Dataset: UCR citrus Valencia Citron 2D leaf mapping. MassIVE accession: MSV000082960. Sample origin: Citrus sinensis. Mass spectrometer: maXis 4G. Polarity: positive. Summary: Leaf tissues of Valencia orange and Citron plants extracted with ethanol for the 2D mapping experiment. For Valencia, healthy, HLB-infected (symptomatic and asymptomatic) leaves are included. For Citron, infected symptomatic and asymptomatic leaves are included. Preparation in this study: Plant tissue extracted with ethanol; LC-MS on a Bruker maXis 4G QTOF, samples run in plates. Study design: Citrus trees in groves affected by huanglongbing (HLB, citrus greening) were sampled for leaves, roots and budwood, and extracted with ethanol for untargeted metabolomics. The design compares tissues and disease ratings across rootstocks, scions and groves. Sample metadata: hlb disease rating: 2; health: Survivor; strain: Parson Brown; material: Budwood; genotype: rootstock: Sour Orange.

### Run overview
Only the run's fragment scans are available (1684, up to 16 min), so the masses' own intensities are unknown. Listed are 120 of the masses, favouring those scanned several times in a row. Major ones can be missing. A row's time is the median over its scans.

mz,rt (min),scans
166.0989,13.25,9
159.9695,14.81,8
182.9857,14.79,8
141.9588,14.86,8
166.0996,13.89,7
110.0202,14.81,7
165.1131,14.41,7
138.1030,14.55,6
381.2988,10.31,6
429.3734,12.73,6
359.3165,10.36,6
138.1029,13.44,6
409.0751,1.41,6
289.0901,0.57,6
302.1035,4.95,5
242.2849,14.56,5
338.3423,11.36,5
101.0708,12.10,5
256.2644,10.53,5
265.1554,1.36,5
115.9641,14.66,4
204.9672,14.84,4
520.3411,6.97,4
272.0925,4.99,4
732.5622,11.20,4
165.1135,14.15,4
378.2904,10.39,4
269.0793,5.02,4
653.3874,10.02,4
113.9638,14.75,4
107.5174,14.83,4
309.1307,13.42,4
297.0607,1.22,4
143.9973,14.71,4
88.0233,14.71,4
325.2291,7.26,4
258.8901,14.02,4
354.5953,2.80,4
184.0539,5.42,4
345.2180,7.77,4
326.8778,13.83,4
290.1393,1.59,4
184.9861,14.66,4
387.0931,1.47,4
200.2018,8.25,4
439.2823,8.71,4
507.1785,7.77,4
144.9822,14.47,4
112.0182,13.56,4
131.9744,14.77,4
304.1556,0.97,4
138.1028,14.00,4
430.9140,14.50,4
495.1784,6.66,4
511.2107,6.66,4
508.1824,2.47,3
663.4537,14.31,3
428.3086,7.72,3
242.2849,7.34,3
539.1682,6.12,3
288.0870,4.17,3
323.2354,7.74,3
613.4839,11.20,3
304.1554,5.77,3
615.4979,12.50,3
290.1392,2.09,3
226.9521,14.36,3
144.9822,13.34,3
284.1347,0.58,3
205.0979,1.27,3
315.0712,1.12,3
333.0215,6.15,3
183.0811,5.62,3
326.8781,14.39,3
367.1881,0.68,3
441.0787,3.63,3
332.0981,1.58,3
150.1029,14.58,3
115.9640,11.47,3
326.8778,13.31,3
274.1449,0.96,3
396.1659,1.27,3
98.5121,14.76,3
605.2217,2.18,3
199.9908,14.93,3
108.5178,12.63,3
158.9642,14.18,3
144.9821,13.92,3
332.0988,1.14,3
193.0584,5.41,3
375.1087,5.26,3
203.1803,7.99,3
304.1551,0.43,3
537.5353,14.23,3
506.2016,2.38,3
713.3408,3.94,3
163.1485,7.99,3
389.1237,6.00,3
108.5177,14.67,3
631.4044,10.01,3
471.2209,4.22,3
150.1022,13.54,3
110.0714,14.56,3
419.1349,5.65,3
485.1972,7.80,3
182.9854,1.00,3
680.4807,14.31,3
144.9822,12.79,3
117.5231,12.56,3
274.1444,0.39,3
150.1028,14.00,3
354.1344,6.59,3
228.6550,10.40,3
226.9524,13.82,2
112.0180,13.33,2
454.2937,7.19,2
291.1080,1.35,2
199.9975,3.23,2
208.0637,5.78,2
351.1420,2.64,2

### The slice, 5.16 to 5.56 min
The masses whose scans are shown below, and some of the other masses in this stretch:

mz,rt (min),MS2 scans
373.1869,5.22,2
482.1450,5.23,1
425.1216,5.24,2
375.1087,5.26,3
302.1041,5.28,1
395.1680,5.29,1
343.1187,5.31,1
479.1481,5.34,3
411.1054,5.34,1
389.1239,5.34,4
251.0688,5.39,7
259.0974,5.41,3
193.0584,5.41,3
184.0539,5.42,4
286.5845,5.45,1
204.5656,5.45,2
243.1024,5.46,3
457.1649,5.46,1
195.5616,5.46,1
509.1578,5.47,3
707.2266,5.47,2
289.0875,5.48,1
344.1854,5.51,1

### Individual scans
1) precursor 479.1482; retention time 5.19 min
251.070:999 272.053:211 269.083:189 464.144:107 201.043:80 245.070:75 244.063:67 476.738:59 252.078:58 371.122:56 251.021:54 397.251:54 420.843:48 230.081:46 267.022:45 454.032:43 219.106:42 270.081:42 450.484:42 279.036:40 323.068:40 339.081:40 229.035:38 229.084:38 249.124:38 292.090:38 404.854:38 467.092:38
Ion formula C28H24NaO6+; adduct and structure open. This scan alone may not settle the call. (p = 0.95).
Peaks: 371.122 C22H20NaO4+ (loss of C6H4O2) | 269.083 C16H13O4+

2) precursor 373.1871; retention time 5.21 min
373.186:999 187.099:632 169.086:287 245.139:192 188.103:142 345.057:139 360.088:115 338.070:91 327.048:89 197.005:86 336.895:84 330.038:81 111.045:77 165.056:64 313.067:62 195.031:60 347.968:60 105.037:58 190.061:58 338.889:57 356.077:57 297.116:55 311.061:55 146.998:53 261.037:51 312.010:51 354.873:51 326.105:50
Ion formula C18H29O8+; adduct and structure open. This scan alone may not settle the call.

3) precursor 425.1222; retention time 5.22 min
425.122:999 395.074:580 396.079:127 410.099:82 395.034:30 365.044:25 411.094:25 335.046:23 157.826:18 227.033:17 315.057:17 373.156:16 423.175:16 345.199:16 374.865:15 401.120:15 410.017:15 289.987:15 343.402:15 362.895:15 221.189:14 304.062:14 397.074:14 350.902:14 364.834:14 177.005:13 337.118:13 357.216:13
Likely formula C21H22O8 ([M+Na]+, ion C21H22NaO8+). This scan alone may not settle the call. (p = 0.84).
Peaks: 425.122 C21H22NaO8+ precursor | 395.074 C19H16NaO8+ (loss of C2H6)

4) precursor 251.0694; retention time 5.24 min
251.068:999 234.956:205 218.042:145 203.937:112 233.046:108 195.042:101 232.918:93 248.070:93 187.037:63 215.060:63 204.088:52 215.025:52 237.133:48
Ion formula C14H12NaO3+; adduct and structure open. This ion alone may not settle the call.

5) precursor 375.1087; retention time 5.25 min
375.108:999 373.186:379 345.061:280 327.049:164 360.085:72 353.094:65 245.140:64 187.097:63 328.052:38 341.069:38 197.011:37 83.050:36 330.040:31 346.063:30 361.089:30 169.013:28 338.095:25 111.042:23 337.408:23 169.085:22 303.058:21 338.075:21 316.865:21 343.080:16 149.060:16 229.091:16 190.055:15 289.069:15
Likely formula C19H18O8 ([M+H]+, ion C19H19O8+).

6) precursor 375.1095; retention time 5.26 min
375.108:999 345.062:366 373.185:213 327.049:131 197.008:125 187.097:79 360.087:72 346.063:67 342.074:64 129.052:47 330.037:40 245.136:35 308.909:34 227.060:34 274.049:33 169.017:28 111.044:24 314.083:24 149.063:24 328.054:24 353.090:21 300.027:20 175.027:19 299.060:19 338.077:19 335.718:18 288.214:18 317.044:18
Likely formula C19H18O8 ([M+H]+, ion C19H19O8+). This scan alone may not settle the call. (p = 0.77).
Peaks: 375.108 C19H19O8+ precursor | 345.062 C17H13O8+ (loss of C2H6) | 327.049 C17H11O7+ | 197.008 C8H5O6+ (loss of C11H14O2) | 111.044 C6H7O2+

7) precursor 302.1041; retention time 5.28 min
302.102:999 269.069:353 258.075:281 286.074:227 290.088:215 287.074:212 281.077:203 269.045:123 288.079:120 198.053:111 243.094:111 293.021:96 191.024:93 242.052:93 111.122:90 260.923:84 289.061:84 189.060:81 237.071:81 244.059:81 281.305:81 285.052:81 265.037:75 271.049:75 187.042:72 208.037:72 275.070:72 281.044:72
Ion formula C16H16NO5+; adduct and structure open. This scan alone may not settle the call.

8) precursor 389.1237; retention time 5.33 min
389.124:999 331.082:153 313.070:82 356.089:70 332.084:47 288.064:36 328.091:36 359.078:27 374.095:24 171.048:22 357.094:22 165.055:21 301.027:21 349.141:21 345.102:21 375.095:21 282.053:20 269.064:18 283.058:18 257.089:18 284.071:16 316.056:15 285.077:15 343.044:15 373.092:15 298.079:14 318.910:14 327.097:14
Tentatively Artemetin, COc1ccc(-c2oc3cc(OC)c(OC)c(O)c3c(=O)c2OC)cc1OC or a related isomer (C20H20O8, [M+H]+). (p = 0.55). Likely class: Flavonoids.
Ranked candidates for C20H20O8 [M+H]+: Artemetin, COc1ccc(-c2oc3cc(OC)c(OC)c(O)c3c(=O)c2OC)cc1OC, p=10% | COc1cc(OC)cc(-c2oc3cc(OC)c(O)c(OC)c3c(=O)c2OC)c1, p=4% | 8-C-Methylquercetagetin 3,6,7,4'-tetramethyl ether, COc1ccc(-c2oc3c(C)c(OC)c(OC)c(O)c3c(=O)c2OC)cc1O, p=4% | Myricetin 3,7,3',4',5'-O-Methylether, COc1cc(O)c2c(=O)c(OC)c(-c3cc(OC)c(OC)c(OC)c3)oc2c1, p=4% | 7-Hydroxy-3,5,6,3',4'-pentamethoxyflavone, COc1ccc(-c2oc3cc(O)c(OC)c(OC)c3c(=O)c2OC)cc1OC, p=3% | other, p=75%
Peaks: 389.124 C20H21O8+ precursor | 373.092 C19H17O8+ (loss of CH4) | 359.078 C18H15O8+ (loss of C2H6) | 331.082 C17H15O7+ (loss of C3H6O) | 313.070 C17H13O6+ (loss of C3H8O2) | 285.077 C16H13O5+ (loss of C4H8O3) | 283.058 C16H11O5+ (loss of C4H10O3) | 269.064 C12H13O7+ (loss of C8H8O) | 165.055 C9H9O3+

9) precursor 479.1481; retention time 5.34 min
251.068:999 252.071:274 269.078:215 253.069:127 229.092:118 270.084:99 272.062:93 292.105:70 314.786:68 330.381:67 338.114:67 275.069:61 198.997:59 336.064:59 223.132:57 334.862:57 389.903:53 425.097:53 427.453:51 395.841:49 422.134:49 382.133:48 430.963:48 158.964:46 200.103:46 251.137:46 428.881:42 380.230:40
Ion formula C28H24NaO6+; adduct and structure open. This scan alone may not settle the call. (p = 0.97).
Peaks: 425.097 C24H18NaO6+ (loss of C4H6) | 269.078 C14H14NaO4+ | 251.068 C14H12NaO3+

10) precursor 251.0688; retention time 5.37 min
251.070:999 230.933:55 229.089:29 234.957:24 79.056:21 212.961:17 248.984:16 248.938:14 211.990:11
Ion formula C14H12NaO3+; adduct and structure open. This ion alone may not settle the call.

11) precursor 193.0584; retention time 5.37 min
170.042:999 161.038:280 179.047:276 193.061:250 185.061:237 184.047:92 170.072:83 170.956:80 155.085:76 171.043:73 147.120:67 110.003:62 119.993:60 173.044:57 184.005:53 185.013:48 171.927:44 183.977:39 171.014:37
Likely calcium adduct ion: CaC6H17O2S+. (p = 0.65)

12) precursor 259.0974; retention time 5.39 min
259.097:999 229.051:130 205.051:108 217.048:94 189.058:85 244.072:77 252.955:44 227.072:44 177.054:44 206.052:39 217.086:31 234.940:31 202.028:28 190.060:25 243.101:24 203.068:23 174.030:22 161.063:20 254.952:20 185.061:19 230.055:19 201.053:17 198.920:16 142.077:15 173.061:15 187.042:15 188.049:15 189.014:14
Likely formula C15H14O4 ([M+H]+, ion C15H15O4+). (p = 0.72).
Peaks: 259.097 C15H15O4+ precursor | 229.051 C13H9O4+ (loss of C2H6) | 217.086 C13H13O3+ (loss of C2H2O) | 217.048 C12H9O4+ (loss of C3H6) | 205.051 C11H9O4+ (loss of C4H6) | 201.053 C12H9O3+ (loss of C3H6O) | 185.061 C12H9O2+ (loss of C3H6O2) | 177.054 C10H9O3+ (loss of C5H6O) | 173.061 C11H9O2+ (loss of C4H6O2)

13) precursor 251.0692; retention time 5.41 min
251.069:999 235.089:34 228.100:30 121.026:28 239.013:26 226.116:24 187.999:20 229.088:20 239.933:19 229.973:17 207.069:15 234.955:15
Tentative composition C14H12NaO3+. This ion alone may not settle the call.

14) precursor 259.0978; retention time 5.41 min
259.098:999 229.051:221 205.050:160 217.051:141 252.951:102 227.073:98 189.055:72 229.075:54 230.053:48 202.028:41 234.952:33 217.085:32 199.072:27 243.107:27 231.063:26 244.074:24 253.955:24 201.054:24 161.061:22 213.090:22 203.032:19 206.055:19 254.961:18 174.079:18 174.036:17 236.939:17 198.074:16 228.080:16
Likely formula C15H14O4 ([M+H]+, ion C15H15O4+). (p = 0.70).
Peaks: 259.098 C15H15O4+ precursor | 229.051 C13H9O4+ (loss of C2H6) | 217.085 C13H13O3+ (loss of C2H2O) | 217.051 C12H9O4+ (loss of C3H6) | 213.090 C14H13O2+ (loss of CH2O2) | 205.050 C11H9O4+ (loss of C4H6) | 201.054 C12H9O3+ (loss of C3H6O) | 189.055 C11H9O3+ (loss of C4H6O) | 161.061 C10H9O2+ (loss of C5H6O2)

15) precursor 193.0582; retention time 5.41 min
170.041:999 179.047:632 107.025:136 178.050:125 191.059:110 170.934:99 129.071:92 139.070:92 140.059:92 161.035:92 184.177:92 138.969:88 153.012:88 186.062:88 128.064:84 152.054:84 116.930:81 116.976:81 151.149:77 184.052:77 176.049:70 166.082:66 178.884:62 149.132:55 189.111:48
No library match. No confident formula.

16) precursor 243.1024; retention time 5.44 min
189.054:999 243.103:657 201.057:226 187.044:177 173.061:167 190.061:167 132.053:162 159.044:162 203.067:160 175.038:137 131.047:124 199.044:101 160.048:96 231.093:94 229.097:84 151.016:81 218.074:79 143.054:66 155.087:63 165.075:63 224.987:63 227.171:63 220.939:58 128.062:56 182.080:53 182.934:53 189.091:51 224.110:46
Ion formula C15H15O3+; adduct and structure open. This scan alone may not settle the call. (p = 0.91).
Peaks: 243.103 C15H15O3+ precursor | 189.091 C12H13O2+ (loss of C3H2O) | 189.054 C11H9O3+ (loss of C4H6) | 175.038 C10H7O3+ (loss of C5H8) | 173.061 C11H9O2+ (loss of C4H6O) | 159.044 C10H7O2+ (loss of C5H8O)

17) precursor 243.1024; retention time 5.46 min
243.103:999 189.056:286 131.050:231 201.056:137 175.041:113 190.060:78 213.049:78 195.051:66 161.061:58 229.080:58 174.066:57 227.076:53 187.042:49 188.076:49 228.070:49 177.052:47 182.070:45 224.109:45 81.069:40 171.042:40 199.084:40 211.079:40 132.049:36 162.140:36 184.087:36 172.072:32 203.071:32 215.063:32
Likely formula C15H14O3 ([M+H]+, ion C15H15O3+).

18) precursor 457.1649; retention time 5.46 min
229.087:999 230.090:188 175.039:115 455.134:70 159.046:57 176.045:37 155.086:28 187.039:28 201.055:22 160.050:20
Ion formula C28H25O6+; adduct and structure open. This ion alone may not settle the call. (p = 0.91).
Peaks: 229.087 C14H13O3+ | 175.039 C10H7O3+

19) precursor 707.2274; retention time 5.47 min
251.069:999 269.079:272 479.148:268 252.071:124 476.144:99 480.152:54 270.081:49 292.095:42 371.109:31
Tentative composition C42H36NaO9+. (p = 0.68)

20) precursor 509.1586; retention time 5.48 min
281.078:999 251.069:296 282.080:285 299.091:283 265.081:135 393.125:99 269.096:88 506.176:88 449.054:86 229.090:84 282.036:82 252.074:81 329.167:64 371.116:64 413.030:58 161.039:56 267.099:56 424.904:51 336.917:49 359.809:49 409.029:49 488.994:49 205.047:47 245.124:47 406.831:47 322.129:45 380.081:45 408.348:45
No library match. Ranked ion formulas (unconfirmed): C24H30O10P+, score 0.08.

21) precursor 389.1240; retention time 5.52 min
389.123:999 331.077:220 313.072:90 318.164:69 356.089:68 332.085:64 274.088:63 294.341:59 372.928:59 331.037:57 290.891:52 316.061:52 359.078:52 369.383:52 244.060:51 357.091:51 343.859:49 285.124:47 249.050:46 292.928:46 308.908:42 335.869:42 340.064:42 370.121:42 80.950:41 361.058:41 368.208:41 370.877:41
Ion formula C20H21O8+; adduct and structure open. This scan alone may not settle the call.

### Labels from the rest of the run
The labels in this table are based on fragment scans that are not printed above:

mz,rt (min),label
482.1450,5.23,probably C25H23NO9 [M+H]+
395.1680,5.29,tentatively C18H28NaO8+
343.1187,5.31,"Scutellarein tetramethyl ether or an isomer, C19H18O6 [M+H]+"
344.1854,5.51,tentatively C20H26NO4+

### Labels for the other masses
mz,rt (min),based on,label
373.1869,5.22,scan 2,probably C18H29O8+
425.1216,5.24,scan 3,probably C21H22O8 [M+Na]+
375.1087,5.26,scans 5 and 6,probably C19H18O8 [M+H]+
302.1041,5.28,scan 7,probably C16H16NO5+
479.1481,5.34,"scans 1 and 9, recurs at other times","probably C28H24NaO6+ (perhaps background, or a peak's tail)"
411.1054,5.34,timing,probably [M+Na]+ of the molecule that gives 389.1239 (tentatively Artemetin or an isomer)
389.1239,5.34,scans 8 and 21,"tentatively Artemetin or an isomer, C20H20O8 [M+H]+"
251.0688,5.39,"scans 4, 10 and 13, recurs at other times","probably C14H12NaO3+ (perhaps background, or a peak's tail)"
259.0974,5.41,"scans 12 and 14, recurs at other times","probably C15H14O4 [M+H]+ (perhaps background, or a peak's tail)"
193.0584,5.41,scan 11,probably a calcium adduct ion
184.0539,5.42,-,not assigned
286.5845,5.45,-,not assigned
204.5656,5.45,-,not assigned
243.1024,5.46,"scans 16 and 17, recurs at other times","probably C15H14O3 [M+H]+ (perhaps background, or a peak's tail)"
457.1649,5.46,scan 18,probably C28H25O6+
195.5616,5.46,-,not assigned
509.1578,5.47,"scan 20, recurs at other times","not assigned (perhaps background, or a peak's tail)"
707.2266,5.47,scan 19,tentatively C42H36NaO9+
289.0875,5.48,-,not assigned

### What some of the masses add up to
- At 5.34 min, 2 masses probably come from one molecule, tentatively Artemetin or an isomer (C20H20O8): 389.1239 [M+H]+ and 411.1054 [M+Na]+.